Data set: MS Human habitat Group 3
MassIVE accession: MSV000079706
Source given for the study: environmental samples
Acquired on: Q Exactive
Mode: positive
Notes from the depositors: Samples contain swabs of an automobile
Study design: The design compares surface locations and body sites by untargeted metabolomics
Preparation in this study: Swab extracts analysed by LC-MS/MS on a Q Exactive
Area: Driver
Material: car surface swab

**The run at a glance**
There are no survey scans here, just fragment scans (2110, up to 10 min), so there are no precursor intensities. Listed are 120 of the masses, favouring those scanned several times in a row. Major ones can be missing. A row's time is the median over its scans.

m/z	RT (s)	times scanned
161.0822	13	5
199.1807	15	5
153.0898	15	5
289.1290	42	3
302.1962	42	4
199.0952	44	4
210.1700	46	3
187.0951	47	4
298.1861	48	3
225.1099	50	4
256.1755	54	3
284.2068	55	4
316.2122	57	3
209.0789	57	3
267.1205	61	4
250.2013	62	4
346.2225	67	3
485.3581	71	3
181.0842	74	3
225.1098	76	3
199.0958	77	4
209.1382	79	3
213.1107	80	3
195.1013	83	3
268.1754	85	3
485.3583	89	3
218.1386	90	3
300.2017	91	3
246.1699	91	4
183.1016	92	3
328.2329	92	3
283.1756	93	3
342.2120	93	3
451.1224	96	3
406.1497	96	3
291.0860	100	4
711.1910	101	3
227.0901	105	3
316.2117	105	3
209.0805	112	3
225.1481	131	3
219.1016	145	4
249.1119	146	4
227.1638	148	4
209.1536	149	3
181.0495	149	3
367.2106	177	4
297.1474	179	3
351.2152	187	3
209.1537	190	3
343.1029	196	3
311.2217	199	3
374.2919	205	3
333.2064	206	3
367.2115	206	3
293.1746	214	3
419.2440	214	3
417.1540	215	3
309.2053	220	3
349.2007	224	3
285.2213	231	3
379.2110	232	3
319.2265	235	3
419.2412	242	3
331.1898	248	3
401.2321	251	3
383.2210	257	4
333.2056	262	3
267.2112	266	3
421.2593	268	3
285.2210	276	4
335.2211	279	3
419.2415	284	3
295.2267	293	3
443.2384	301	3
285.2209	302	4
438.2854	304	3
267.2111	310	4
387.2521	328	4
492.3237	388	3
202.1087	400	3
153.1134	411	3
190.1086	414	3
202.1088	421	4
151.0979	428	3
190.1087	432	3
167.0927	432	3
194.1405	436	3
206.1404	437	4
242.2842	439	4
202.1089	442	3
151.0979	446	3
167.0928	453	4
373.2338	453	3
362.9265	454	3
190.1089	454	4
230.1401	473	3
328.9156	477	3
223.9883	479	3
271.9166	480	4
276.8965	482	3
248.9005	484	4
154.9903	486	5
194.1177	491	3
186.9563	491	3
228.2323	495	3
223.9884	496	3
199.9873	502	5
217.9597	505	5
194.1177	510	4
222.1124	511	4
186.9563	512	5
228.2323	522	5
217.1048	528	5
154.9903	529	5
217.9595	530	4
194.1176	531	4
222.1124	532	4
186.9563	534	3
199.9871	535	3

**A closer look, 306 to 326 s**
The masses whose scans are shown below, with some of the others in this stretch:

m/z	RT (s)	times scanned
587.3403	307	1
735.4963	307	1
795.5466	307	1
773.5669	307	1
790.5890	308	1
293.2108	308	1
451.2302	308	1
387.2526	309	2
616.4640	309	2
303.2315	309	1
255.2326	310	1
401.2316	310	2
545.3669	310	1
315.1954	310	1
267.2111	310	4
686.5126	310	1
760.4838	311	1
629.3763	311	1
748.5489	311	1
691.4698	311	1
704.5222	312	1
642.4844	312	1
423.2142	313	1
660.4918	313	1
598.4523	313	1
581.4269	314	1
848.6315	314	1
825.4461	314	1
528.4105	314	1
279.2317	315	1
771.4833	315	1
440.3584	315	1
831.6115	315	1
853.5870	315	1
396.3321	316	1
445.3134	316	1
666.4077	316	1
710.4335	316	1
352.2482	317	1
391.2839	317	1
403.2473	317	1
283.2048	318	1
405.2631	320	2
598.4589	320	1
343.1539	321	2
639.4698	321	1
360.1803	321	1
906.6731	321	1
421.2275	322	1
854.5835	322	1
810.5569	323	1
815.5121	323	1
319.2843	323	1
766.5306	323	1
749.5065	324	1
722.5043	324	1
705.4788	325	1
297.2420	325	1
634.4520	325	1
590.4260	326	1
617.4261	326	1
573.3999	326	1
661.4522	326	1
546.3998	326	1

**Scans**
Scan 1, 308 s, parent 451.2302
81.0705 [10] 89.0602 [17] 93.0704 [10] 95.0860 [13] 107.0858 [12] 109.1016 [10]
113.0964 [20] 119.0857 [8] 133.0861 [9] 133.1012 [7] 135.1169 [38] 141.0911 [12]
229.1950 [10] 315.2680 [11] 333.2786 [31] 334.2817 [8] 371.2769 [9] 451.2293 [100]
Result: Fragments with one fitting formula: 141.0911 C8H13O2+, 135.1169 C10H15+, 133.1012 C10H13+, 133.0861 C6H13O3+, 119.0857 C9H11+, 113.0964 C7H13O+, 109.1016 C8H13+, 107.0858 C8H11+, 95.0860 C7H11+, 93.0704 C7H9+, 89.0602 C4H9O2+, 81.0705 C6H9+. Commonly read as 133.0861 (polyethylene glycol unit), 89.0602 (polyethylene glycol unit), though other structures fit.

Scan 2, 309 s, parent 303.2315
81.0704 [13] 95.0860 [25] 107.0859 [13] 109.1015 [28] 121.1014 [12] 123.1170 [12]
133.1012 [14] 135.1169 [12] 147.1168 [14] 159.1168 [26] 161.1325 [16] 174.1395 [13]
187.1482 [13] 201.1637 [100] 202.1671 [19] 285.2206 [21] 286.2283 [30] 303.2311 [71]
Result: Composition C20H31O2+; not identified further.
Peak formulas, by exact mass: 81.0704 = C6H9+; 95.0860 = C7H11+; 107.0859 = C8H11+; 109.1015 = C8H13+; 121.1014 = C9H13+; 123.1170 = C9H15+; 133.1012 = C10H13+; 135.1169 = C10H15+; 147.1168 = C11H15+; 159.1168 = C12H15+; 161.1325 = C12H17+; 174.1395 = C13H18+•; 187.1482 = C14H19+; 201.1637 = C15H21+; 285.2206 = C20H29O+ loss of H2O; 286.2283 = C20H30O+•; 303.2311 = C20H31O2+ precursor

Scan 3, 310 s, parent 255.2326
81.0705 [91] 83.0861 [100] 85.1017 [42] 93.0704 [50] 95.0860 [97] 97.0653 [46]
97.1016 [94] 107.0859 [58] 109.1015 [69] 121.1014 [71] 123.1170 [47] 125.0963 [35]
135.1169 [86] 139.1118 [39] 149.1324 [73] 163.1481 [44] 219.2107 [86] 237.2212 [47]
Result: Composition C16H31O2+; not identified further. Class: Fatty Acyls.
Peak formulas, by exact mass: 81.0705 = C6H9+; 83.0861 = C6H11+; 85.1017 = C6H13+; 93.0704 = C7H9+; 95.0860 = C7H11+; 97.0653 = C6H9O+; 97.1016 = C7H13+; 107.0859 = C8H11+; 109.1015 = C8H13+; 121.1014 = C9H13+; 123.1170 = C9H15+; 125.0963 = C8H13O+; 135.1169 = C10H15+; 139.1118 = C9H15O+; 219.2107 = C16H27+ loss of 2 H2O; 237.2212 = C16H29O+ loss of H2O

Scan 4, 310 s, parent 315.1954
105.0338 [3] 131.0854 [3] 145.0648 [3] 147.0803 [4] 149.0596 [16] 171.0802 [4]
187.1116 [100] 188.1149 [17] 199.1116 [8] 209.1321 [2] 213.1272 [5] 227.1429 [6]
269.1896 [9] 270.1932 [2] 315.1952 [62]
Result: 1,4a-dimethyl-9-oxo-7-propan-2-yl-3,4,10,10a-tetrahydro-2H-phenanthrene-1-carboxylic acid, C20H26O3, [M+H]+, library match (level 2). SMILES CC(C)c1ccc2c(c1)C(=O)CC1C(C)(C(=O)O)CCCC21C.
Peak formulas, by exact mass: 131.0854 = C10H11+; 145.0648 = C10H9O+; 147.0803 = C10H11O+; 171.0802 = C12H11O+; 187.1116 = C13H15O+; 199.1116 = C14H15O+; 209.1321 = C16H17+; 213.1272 = C15H17O+; 227.1429 = C16H19O+ loss of C4H8O2; 269.1896 = C19H25O+ loss of CH2O2; 315.1952 = C20H27O3+ precursor

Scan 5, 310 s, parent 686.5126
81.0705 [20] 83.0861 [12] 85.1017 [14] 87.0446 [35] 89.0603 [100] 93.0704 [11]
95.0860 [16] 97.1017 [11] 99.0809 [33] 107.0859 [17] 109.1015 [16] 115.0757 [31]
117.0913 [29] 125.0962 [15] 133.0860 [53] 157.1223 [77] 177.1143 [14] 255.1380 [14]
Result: Fragments with one fitting formula: 157.1223 C9H17O2+, 133.0860 C6H13O3+, 125.0962 C8H13O+, 117.0913 C6H13O2+, 115.0757 C6H11O2+, 109.1015 C8H13+, 107.0859 C8H11+, 99.0809 C6H11O+, 97.1017 C7H13+, 95.0860 C7H11+, 93.0704 C7H9+, 89.0603 C4H9O2+, 87.0446 C4H7O2+, 85.1017 C6H13+, 83.0861 C6H11+, 81.0705 C6H9+. Commonly read as 133.0860 (polyethylene glycol unit), 89.0603 (polyethylene glycol unit), though other structures fit.

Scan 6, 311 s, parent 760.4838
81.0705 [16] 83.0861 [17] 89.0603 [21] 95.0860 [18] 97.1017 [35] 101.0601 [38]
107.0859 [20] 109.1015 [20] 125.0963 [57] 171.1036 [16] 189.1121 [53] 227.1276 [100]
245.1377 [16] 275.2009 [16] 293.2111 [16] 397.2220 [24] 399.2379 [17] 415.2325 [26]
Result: Likely formula C39H66O13 ([M+NH4]+, ion C39H70NO13+).
Peak formulas, by exact mass: 81.0705 = C6H9+; 83.0861 = C6H11+; 89.0603 = C4H9O2+; 95.0860 = C7H11+; 97.1017 = C7H13+; 101.0601 = C5H9O2+; 107.0859 = C8H11+; 109.1015 = C8H13+; 125.0963 = C8H13O+; 171.1036 = C12H13N+•; 189.1121 = C9H17O4+; 227.1276 = C12H19O4+; 245.1377 = C12H21O5+; 275.2009 = C18H27O2+; 293.2111 = C18H29O3+; 397.2220 = C21H33O7+; 399.2379 = C21H35O7+; 415.2325 = C21H35O8+

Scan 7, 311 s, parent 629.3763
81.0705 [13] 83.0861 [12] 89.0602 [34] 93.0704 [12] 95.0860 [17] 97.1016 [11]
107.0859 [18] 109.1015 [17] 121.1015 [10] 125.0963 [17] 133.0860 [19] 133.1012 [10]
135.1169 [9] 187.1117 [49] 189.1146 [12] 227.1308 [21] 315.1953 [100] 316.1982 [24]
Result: Fragments with one fitting formula: 135.1169 C10H15+, 133.1012 C10H13+, 133.0860 C6H13O3+, 125.0963 C8H13O+, 121.1015 C9H13+, 109.1015 C8H13+, 107.0859 C8H11+, 97.1016 C7H13+, 95.0860 C7H11+, 93.0704 C7H9+, 89.0602 C4H9O2+, 83.0861 C6H11+, 81.0705 C6H9+. Commonly read as 133.0860 (polyethylene glycol unit), 89.0602 (polyethylene glycol unit), though other structures fit.

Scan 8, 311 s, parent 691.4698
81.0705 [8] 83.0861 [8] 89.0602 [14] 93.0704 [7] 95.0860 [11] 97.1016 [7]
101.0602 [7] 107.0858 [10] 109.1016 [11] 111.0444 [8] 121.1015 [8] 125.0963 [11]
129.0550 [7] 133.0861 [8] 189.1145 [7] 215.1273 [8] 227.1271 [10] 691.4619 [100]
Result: Fragments with one fitting formula: 133.0861 C6H13O3+, 129.0550 C6H9O3+, 125.0963 C8H13O+, 121.1015 C9H13+, 111.0444 C6H7O2+, 109.1016 C8H13+, 107.0858 C8H11+, 101.0602 C5H9O2+, 97.1016 C7H13+, 95.0860 C7H11+, 93.0704 C7H9+, 89.0602 C4H9O2+, 83.0861 C6H11+, 81.0705 C6H9+. Commonly read as 133.0861 (polyethylene glycol unit), 89.0602 (polyethylene glycol unit), though other structures fit.

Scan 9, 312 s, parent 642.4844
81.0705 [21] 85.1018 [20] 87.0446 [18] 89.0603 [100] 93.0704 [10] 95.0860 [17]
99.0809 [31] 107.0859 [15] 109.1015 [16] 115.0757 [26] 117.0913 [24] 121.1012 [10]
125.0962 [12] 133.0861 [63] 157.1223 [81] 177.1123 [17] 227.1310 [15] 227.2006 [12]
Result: Fragments with one fitting formula: 157.1223 C9H17O2+, 133.0861 C6H13O3+, 125.0962 C8H13O+, 121.1012 C9H13+, 117.0913 C6H13O2+, 115.0757 C6H11O2+, 109.1015 C8H13+, 107.0859 C8H11+, 99.0809 C6H11O+, 95.0860 C7H11+, 93.0704 C7H9+, 89.0603 C4H9O2+, 87.0446 C4H7O2+, 85.1018 C6H13+, 81.0705 C6H9+. Commonly read as 133.0861 (polyethylene glycol unit), 89.0603 (polyethylene glycol unit), though other structures fit.

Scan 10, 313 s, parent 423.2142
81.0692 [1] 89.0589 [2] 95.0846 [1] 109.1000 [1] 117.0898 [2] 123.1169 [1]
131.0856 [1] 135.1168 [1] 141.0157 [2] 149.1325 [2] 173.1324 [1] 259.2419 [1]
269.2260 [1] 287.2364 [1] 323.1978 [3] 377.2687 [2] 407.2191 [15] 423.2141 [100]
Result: Likely formula C24H32O5 ([M+Na]+, ion C24H32NaO5+).

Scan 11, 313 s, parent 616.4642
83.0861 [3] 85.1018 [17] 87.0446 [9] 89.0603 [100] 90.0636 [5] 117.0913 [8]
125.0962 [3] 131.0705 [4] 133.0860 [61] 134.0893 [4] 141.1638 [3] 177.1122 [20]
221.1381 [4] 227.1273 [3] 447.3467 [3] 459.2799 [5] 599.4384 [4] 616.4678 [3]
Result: Tentatively CCCCCCCCCCOCCOCCOCCOCCOCCOCCOCCOCCOCCOCCO or a related isomer (C30H62O11, [M+NH4]+).
Peak formulas, by exact mass: 85.1018 = C6H13+; 87.0446 = C4H7O2+; 89.0603 = C4H9O2+; 117.0913 = C6H13O2+; 133.0860 = C6H13O3+; 177.1122 = C8H17O4+; 221.1381 = C10H21O5+; 459.2799 = C20H43O11+; 616.4678 = C30H66NO11+ precursor

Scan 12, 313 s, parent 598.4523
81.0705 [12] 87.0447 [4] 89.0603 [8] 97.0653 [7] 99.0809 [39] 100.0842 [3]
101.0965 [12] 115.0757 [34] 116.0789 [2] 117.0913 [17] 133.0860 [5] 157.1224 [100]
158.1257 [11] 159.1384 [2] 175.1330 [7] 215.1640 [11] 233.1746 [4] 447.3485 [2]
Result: Likely formula C30H60O10 ([M+NH4]+, ion C30H64NO10+).
Ranked candidates for C30H60O10 [M+NH4]+: C=CCOCC(C)OCC(C)OCC(C)OCC(C)OCC(C)OCC(C)OCC(C)OCC(C)OCC(C)O (in silico) (16%); C=CCOC(C)COC(C)COC(C)COC(C)COC(C)COC(C)COC(C)COC(C)COC(C)CO (in silico) (4%); 1,5,9,13,17,21,25,29,33,37-decaoxacyclotetracontane, C1COCCCOCCCOCCCOCCCOCCCOCCCOCCCOCCCOCCCOC1 (3%); none of these (77%)
Peak formulas, by exact mass: 81.0705 = C6H9+; 89.0603 = C4H9O2+; 97.0653 = C6H9O+; 99.0809 = C6H11O+; 101.0965 = C6H13O+; 115.0757 = C6H11O2+; 117.0913 = C6H13O2+; 133.0860 = C6H13O3+; 157.1224 = C9H17O2+; 175.1330 = C9H19O3+; 215.1640 = C12H23O3+; 233.1746 = C12H25O4+

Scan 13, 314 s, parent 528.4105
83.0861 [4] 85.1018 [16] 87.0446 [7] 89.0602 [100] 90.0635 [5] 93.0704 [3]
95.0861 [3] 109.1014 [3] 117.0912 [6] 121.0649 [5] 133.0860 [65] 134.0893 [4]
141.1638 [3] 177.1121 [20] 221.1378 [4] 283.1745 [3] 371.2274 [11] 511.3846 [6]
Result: Likely formula C26H54O9 ([M+NH4]+, ion C26H58NO9+).
Ranked candidates for C26H54O9 [M+NH4]+: CCCCCCCCCCOCCOCCOCCOCCOCCOCCOCCOCCO (46%); CC(C)CCCCCCCOCCOCCOCCOCCOCCOCCOCCOCCO (5%); none of these (49%)
Peak formulas, by exact mass: 85.1018 = C6H13+; 87.0446 = C4H7O2+; 89.0602 = C4H9O2+; 117.0912 = C6H13O2+; 121.0649 = C8H9O+; 133.0860 = C6H13O3+; 177.1121 = C8H17O4+; 371.2274 = C16H35O9+; 511.3846 = C26H55O9+ loss of NH3

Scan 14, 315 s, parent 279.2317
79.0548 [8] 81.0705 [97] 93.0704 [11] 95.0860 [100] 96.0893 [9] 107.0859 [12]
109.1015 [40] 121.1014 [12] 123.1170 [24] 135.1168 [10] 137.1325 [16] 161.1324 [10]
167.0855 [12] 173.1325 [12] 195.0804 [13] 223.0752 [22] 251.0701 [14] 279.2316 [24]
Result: Composition C18H31O2+; not identified further.
Peak formulas, by exact mass: 79.0548 = C6H7+; 81.0705 = C6H9+; 93.0704 = C7H9+; 95.0860 = C7H11+; 107.0859 = C8H11+; 109.1015 = C8H13+; 121.1014 = C9H13+; 123.1170 = C9H15+; 135.1168 = C10H15+; 137.1325 = C10H17+; 161.1324 = C12H17+; 279.2316 = C18H31O2+ precursor

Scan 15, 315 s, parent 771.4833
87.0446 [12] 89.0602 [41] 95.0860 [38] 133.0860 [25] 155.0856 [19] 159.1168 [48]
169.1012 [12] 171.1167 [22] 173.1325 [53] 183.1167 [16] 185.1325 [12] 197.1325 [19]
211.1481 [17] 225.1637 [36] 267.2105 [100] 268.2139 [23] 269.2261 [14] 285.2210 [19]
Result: Fragments with one fitting formula: 173.1325 C13H17+, 171.1167 C13H15+, 169.1012 C13H13+, 159.1168 C12H15+, 155.0856 C12H11+, 133.0860 C6H13O3+, 95.0860 C7H11+, 89.0602 C4H9O2+, 87.0446 C4H7O2+. Commonly read as 133.0860 (polyethylene glycol unit), 89.0602 (polyethylene glycol unit), though other structures fit.

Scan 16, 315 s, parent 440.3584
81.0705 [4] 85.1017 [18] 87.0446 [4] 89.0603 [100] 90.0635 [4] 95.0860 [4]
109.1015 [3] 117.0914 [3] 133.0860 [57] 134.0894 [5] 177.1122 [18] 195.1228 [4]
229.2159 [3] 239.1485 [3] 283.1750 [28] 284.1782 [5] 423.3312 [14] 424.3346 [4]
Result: Likely formula C22H46O7 ([M+NH4]+, ion C22H50NO7+).
Ranked candidates for C22H46O7 [M+NH4]+: CCCCCCCCCCOCCOCCOCCOCCOCCOCCO (45%); CC(C)CCCCCCCOCCOCCOCCOCCOCCOCCO (6%); none of these (49%)
Peak formulas, by exact mass: 85.1017 = C6H13+; 89.0603 = C4H9O2+; 133.0860 = C6H13O3+; 177.1122 = C8H17O4+; 283.1750 = C12H27O7+; 423.3312 = C22H47O7+ loss of NH3

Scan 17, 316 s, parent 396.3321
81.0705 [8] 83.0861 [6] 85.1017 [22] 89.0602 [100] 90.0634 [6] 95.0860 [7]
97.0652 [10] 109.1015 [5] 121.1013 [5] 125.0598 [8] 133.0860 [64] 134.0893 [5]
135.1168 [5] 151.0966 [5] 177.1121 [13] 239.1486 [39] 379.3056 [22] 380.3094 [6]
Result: Likely formula C20H42O6 ([M+NH4]+, ion C20H46NO6+).
Ranked candidates for C20H42O6 [M+NH4]+: 2-[2-[2-[2-(2-decoxyethoxy)ethoxy]ethoxy]ethoxy]ethanol, CCCCCCCCCCOCCOCCOCCOCCOCCO (52%); CCCCC(C)CCCCOCCOCCOCCOCCOCCO (6%); CCCCCCC(C)CCOCCOCCOCCOCCOCCO (5%); CC(C)CCCCCCCOCCOCCOCCOCCOCCO (4%); CCCCCC(C)CCCOCCOCCOCCOCCOCCO (4%); none of these (29%)
Peak formulas, by exact mass: 81.0705 = C6H9+; 83.0861 = C6H11+; 85.1017 = C6H13+; 89.0602 = C4H9O2+; 95.0860 = C7H11+; 97.0652 = C6H9O+; 109.1015 = C8H13+; 121.1013 = C9H13+; 125.0598 = C7H9O2+; 133.0860 = C6H13O3+; 135.1168 = C10H15+; 151.0966 = C6H15O4+; 177.1121 = C8H17O4+; 239.1486 = C10H23O6+; 379.3056 = C20H43O6+ loss of NH3

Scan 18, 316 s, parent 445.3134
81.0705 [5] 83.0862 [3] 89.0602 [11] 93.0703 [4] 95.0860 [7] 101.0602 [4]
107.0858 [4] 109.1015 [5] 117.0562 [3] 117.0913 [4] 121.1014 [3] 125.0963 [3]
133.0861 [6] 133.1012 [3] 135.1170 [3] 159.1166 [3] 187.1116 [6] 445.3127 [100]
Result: Appears at about the same time as scan 16, and the two masses fit one molecule, C22H46O7, as [M+NH4]+ there and [M+Na]+ here. So this ion is probably C22H46NaO7+.
Peak formulas, by exact mass: 81.0705 = C6H9+; 83.0862 = C6H11+; 89.0602 = C4H9O2+; 93.0703 = C7H9+; 95.0860 = C7H11+; 101.0602 = C5H9O2+; 107.0858 = C8H11+; 109.1015 = C8H13+; 117.0913 = C6H13O2+; 121.1014 = C9H13+; 125.0963 = C8H13O+; 133.0861 = C6H13O3+; 133.1012 = C10H13+; 135.1170 = C10H15+; 159.1166 = C12H15+; 187.1116 = C13H15O+; 445.3127 = C22H46NaO7+ precursor

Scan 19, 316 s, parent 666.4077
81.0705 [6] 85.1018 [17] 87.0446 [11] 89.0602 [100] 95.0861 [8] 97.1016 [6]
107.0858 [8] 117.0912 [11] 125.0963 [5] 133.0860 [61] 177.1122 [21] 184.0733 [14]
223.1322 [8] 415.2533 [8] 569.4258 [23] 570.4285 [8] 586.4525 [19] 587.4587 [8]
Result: Likely formula C29H60O13S ([M+NH4]+, ion C29H64NO13S+).
Ranked candidates for C29H60O13S [M+NH4]+: CCCCCCCCCCCOCCOCCOCCOCCOCCOCCOCCOCCOCCOS(=O)(=O)O (in silico) (15%); none of these (85%)
Peak formulas, by exact mass: 81.0705 = C6H9+; 85.1018 = C6H13+; 87.0446 = C4H7O2+; 89.0602 = C4H9O2+; 95.0861 = C7H11+; 97.1016 = C7H13+; 107.0858 = C8H11+; 117.0912 = C6H13O2+; 125.0963 = C8H13O+; 133.0860 = C6H13O3+; 177.1122 = C8H17O4+; 223.1322 = C13H19O3+; 415.2533 = C18H39O10+; 569.4258 = C29H61O10+ loss of H3NO3S

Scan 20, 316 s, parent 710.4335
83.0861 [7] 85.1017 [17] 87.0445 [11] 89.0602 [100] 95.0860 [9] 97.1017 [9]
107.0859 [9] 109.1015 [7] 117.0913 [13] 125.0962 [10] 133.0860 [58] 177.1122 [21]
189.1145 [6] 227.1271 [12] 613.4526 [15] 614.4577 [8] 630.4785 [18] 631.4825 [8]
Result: Losses from the precursor: SO3 to 630.4785. Fragments with one fitting formula: 133.0860 C6H13O3+, 125.0962 C8H13O+, 117.0913 C6H13O2+, 109.1015 C8H13+, 107.0859 C8H11+, 97.1017 C7H13+, 95.0860 C7H11+, 89.0602 C4H9O2+, 87.0445 C4H7O2+, 85.1017 C6H13+, 83.0861 C6H11+. Commonly read as 133.0860 (polyethylene glycol unit), 89.0602 (polyethylene glycol unit), though other structures fit.

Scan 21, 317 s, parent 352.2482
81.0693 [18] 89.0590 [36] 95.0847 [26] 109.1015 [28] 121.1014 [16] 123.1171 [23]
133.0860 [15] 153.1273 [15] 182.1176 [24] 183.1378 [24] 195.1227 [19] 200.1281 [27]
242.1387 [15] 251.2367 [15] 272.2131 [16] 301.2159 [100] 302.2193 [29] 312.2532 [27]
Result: Tentative composition C20H34NO4+.
Peak formulas, by exact mass: 81.0693 = C6H9+; 95.0847 = C7H11+; 109.1015 = C8H13+; 121.1014 = C9H13+; 123.1171 = C9H15+; 153.1273 = C10H17O+; 182.1176 = C10H16NO2+; 183.1378 = C11H19O2+; 200.1281 = C10H18NO3+; 242.1387 = C12H20NO4+; 251.2367 = C17H31O+; 272.2131 = C19H28O+•

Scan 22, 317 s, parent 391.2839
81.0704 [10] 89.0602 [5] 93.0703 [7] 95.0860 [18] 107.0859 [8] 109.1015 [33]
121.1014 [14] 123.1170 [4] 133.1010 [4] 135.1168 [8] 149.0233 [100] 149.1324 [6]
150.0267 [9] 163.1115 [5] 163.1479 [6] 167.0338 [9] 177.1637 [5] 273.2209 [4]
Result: Likely formula C24H38O4 ([M+H]+, ion C24H39O4+).
Peak formulas, by exact mass: 81.0704 = C6H9+; 93.0703 = C7H9+; 95.0860 = C7H11+; 107.0859 = C8H11+; 109.1015 = C8H13+; 121.1014 = C9H13+; 135.1168 = C10H15+; 149.0233 = C8H5O3+; 149.1324 = C11H17+; 163.1115 = C11H15O+; 163.1479 = C12H19+; 167.0338 = C8H7O4+; 177.1637 = C13H21+; 273.2209 = C19H29O+

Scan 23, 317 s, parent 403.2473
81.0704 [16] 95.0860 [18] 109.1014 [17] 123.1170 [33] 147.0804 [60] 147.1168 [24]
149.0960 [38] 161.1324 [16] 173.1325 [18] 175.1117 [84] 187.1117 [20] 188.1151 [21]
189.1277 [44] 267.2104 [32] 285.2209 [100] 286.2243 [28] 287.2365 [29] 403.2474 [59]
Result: Likely formula C24H34O5 ([M+H]+, ion C24H35O5+). Class: Prenol lipids.
Peak formulas, by exact mass: 81.0704 = C6H9+; 95.0860 = C7H11+; 109.1014 = C8H13+; 123.1170 = C9H15+; 147.0804 = C10H11O+; 147.1168 = C11H15+; 149.0960 = C10H13O+; 161.1324 = C12H17+; 173.1325 = C13H17+; 175.1117 = C12H15O+; 187.1117 = C13H15O+; 189.1277 = C13H17O+; 267.2104 = C20H27+; 285.2209 = C20H29O+; 287.2365 = C20H31O+; 403.2474 = C24H35O5+ precursor

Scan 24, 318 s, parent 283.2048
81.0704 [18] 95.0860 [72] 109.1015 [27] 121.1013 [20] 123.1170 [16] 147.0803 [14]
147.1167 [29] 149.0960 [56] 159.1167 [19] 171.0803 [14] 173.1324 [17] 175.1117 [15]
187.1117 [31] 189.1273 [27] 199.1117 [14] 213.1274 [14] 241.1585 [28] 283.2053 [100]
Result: Composition C20H27O+; not identified further.
Peak formulas, by exact mass: 81.0704 = C6H9+; 95.0860 = C7H11+; 109.1015 = C8H13+; 121.1013 = C9H13+; 123.1170 = C9H15+; 147.0803 = C10H11O+; 147.1167 = C11H15+; 149.0960 = C10H13O+; 159.1167 = C12H15+; 171.0803 = C12H11O+; 173.1324 = C13H17+; 175.1117 = C12H15O+; 187.1117 = C13H15O+ loss of C7H12; 189.1273 = C13H17O+ loss of C7H10; 199.1117 = C14H15O+ loss of C6H12; 213.1274 = C15H17O+ loss of C5H10; 241.1585 = C17H21O+ loss of C3H6; 283.2053 = C20H27O+ precursor

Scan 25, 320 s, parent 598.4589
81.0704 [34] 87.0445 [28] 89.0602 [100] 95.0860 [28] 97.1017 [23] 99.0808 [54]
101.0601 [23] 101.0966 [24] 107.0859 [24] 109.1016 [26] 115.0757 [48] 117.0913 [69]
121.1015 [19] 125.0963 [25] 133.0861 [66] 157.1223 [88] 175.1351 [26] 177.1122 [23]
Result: Fragments with one fitting formula: 157.1223 C9H17O2+, 133.0861 C6H13O3+, 125.0963 C8H13O+, 121.1015 C9H13+, 117.0913 C6H13O2+, 115.0757 C6H11O2+, 109.1016 C8H13+, 107.0859 C8H11+, 101.0966 C6H13O+, 101.0601 C5H9O2+, 99.0808 C6H11O+, 97.1017 C7H13+, 95.0860 C7H11+, 89.0602 C4H9O2+, 87.0445 C4H7O2+, 81.0704 C6H9+. Commonly read as 133.0861 (polyethylene glycol unit), 89.0602 (polyethylene glycol unit), though other structures fit.

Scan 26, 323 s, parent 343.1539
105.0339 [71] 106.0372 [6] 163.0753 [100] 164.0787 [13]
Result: [M+H]+ of C20H22O5; best candidate, uncertain: Di(propylene glycol) dibenzoate, CC(COCC(C)OC(=O)c1ccccc1)OC(=O)c1ccccc1.
Ranked candidates for C20H22O5 [M+H]+: Di(propylene glycol) dibenzoate, CC(COCC(C)OC(=O)c1ccccc1)OC(=O)c1ccccc1 (61%); 2-(2-benzoyloxypropoxy)propyl benzoate, CC(COC(=O)c1ccccc1)OCC(C)OC(=O)c1ccccc1 (11%); 3-(3-benzoyloxypropoxy)propyl benzoate, O=C(OCCCOCCCOC(=O)c1ccccc1)c1ccccc1 (10%); 2-(1-benzoyloxypropan-2-yloxy)propyl benzoate, CC(COC(=O)c1ccccc1)OC(C)COC(=O)c1ccccc1 (9%); none of these (9%)
Peak formulas, by exact mass: 105.0339 = C7H5O+; 163.0753 = C10H11O2+

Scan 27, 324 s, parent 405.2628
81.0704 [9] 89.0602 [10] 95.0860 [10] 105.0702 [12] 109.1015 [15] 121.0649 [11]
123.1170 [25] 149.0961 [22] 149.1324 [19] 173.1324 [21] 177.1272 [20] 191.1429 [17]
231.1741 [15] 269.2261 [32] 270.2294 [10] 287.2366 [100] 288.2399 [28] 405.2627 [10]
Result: Likely formula C24H36O5 ([M+H]+, ion C24H37O5+).
Peak formulas, by exact mass: 81.0704 = C6H9+; 95.0860 = C7H11+; 105.0702 = C8H9+; 109.1015 = C8H13+; 121.0649 = C8H9O+; 123.1170 = C9H15+; 149.0961 = C10H13O+; 149.1324 = C11H17+; 173.1324 = C13H17+; 177.1272 = C12H17O+; 191.1429 = C13H19O+; 231.1741 = C16H23O+; 269.2261 = C20H29+; 287.2366 = C20H31O+; 405.2627 = C24H37O5+ precursor

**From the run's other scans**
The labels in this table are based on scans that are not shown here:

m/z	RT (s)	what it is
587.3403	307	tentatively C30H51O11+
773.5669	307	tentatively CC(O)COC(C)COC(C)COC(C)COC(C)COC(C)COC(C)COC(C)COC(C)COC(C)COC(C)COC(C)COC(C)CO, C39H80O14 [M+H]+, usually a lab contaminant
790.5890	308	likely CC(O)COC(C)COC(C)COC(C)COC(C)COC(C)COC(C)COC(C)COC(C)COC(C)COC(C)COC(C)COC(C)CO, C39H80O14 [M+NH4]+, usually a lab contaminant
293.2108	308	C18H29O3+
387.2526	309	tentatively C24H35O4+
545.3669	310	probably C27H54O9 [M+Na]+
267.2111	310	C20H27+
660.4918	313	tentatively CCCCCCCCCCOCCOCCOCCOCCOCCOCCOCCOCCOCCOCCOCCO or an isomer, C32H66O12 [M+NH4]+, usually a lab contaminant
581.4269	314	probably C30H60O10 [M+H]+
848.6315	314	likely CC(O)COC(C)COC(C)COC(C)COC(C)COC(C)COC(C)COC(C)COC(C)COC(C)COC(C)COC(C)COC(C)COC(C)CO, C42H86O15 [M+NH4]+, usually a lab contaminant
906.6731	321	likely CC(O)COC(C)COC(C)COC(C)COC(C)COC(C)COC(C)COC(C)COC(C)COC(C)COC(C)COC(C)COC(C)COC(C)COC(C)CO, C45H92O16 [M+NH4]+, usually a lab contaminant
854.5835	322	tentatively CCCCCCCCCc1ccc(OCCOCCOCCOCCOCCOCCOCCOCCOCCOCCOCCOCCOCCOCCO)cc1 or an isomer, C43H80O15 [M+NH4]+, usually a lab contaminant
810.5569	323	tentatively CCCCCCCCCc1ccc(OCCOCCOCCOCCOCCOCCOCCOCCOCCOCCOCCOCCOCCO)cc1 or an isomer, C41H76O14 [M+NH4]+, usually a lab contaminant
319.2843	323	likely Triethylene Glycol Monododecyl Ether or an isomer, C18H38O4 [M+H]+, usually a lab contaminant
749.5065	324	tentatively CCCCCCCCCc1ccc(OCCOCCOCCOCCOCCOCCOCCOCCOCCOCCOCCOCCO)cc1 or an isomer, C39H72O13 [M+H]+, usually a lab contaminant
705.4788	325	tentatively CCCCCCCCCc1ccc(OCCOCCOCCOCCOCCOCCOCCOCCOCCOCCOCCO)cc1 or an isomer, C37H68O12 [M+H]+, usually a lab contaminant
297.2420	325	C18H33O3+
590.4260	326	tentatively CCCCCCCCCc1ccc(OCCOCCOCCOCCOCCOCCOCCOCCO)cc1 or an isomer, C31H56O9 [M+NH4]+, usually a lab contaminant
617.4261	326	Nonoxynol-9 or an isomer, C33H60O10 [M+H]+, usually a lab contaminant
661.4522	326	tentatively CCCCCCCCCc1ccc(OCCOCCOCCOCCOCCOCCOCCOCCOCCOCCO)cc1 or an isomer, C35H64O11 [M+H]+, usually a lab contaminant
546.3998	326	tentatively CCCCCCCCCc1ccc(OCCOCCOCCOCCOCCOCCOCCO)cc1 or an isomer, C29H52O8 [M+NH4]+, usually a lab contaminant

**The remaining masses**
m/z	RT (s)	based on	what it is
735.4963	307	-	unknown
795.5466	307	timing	probably [M+Na]+ of the molecule that gives 790.5890 (C39H80O14), usually a lab contaminant
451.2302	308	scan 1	unknown
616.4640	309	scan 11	tentatively CCCCCCCCCCOCCOCCOCCOCCOCCOCCOCCOCCOCCOCCO or an isomer, C30H62O11 [M+NH4]+, usually a lab contaminant
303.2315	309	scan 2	C20H31O2+
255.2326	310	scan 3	C16H31O2+
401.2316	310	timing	probably [M+H]+ of the molecule that gives 423.2142 (C24H32O5)
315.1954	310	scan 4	putatively 1,4a-dimethyl-9-oxo-7-propan-2-yl-3,4,10,10a-tetrahydro-2H-phenanthrene-1-carboxylic acid, C20H26O3 [M+H]+
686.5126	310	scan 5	unknown
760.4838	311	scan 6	probably C39H66O13 [M+NH4]+
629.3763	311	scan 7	unknown
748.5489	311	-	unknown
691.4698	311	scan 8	unknown
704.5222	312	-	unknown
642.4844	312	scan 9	unknown
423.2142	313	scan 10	probably C24H32O5 [M+Na]+
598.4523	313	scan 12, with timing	probably [M+NH4]+ of the molecule that gives 581.4269 (C30H60O10)
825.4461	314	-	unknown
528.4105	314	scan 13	probably C26H54O9 [M+NH4]+
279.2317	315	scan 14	C18H31O2+
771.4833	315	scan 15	unknown
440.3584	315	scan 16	probably C22H46O7 [M+NH4]+
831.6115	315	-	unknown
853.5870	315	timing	probably [M+Na]+ of the molecule that gives 848.6315 (C42H86O15), usually a lab contaminant
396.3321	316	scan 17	probably C20H42O6 [M+NH4]+
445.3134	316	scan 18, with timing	probably [M+Na]+ of the molecule that gives 440.3584 (C22H46O7)
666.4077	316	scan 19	probably C29H60O13S [M+NH4]+
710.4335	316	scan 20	unknown
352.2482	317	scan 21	tentatively C20H34NO4+
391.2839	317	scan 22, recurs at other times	probably C24H38O4 [M+H]+ (perhaps background, or a peak's tail)
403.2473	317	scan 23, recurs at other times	probably C24H34O5 [M+H]+ (perhaps background, or a peak's tail)
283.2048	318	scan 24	C20H27O+
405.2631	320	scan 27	probably C24H36O5 [M+H]+
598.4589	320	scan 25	unknown
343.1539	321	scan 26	tentatively Di(propylene glycol) dibenzoate, C20H22O5 [M+H]+, usually a lab contaminant
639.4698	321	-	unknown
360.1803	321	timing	probably [M+NH4]+ of the molecule that gives 343.1539 (tentatively Di(propylene glycol) dibenzoate), usually a lab contaminant
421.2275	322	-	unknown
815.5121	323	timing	probably [M+Na]+ of the molecule that gives 810.5569 (C41H76O14), usually a lab contaminant
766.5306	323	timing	probably [M+NH4]+ of the molecule that gives 749.5065 (C39H72O13), usually a lab contaminant
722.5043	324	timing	probably [M+NH4]+ of the molecule that gives 705.4788 (C37H68O12), usually a lab contaminant
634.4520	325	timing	probably [M+NH4]+ of the molecule that gives 617.4261 (Nonoxynol-9 or an isomer), usually a lab contaminant
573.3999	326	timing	probably [M+H]+ of the molecule that gives 590.4260 (tentatively CCCCCCCCCc1ccc(OCCOCCOCCOCCOCCOCCOCCOCCO)cc1 or an isomer), usually a lab contaminant

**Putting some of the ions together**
- At 308 s, 2 masses probably come from one molecule, likely CC(O)COC(C)COC(C)COC(C)COC(C)COC(C)COC(C)COC(C)COC(C)COC(C)COC(C)COC(C)COC(C)CO (C39H80O14), usually a lab contaminant: 790.5890 [M+NH4]+ and 795.5466 [M+Na]+.
- At 313 s, 2 masses probably come from one molecule, C24H32O5: 423.2142 [M+Na]+ and 401.2316 [M+H]+.
- At 314 s, 2 masses probably come from one molecule, C30H60O10: 581.4269 [M+H]+ and 598.4523 [M+NH4]+.
- At 314 s, 2 masses probably come from one molecule, likely CC(O)COC(C)COC(C)COC(C)COC(C)COC(C)COC(C)COC(C)COC(C)COC(C)COC(C)COC(C)COC(C)COC(C)CO (C42H86O15), usually a lab contaminant: 848.6315 [M+NH4]+ and 853.5870 [M+Na]+.
- At 315 s, 2 masses probably come from one molecule, C22H46O7: 440.3584 [M+NH4]+ and 445.3134 [M+Na]+.
- At 321 s, 2 masses probably come from one molecule, tentatively Di(propylene glycol) dibenzoate (C20H22O5), usually a lab contaminant: 343.1539 [M+H]+ and 360.1803 [M+NH4]+.
- At 323 s, 2 masses probably come from one molecule, tentatively CCCCCCCCCc1ccc(OCCOCCOCCOCCOCCOCCOCCOCCOCCOCCOCCOCCOCCO)cc1 or an isomer (C41H76O14), usually a lab contaminant: 810.5569 [M+NH4]+ and 815.5121 [M+Na]+.
- At 324 s, 2 masses probably come from one molecule, tentatively CCCCCCCCCc1ccc(OCCOCCOCCOCCOCCOCCOCCOCCOCCOCCOCCOCCO)cc1 or an isomer (C39H72O13), usually a lab contaminant: 749.5065 [M+H]+ and 766.5306 [M+NH4]+.
- At 325 s, 2 masses probably come from one molecule, tentatively CCCCCCCCCc1ccc(OCCOCCOCCOCCOCCOCCOCCOCCOCCOCCOCCO)cc1 or an isomer (C37H68O12), usually a lab contaminant: 705.4788 [M+H]+ and 722.5043 [M+NH4]+.
- At 326 s, 2 masses probably come from one molecule, tentatively CCCCCCCCCc1ccc(OCCOCCOCCOCCOCCOCCOCCOCCO)cc1 or an isomer (C31H56O9), usually a lab contaminant: 590.4260 [M+NH4]+ and 573.3999 [M+H]+.
- At 326 s, 2 masses probably come from one molecule, Nonoxynol-9 or an isomer (C33H60O10), usually a lab contaminant: 617.4261 [M+H]+ and 634.4520 [M+NH4]+.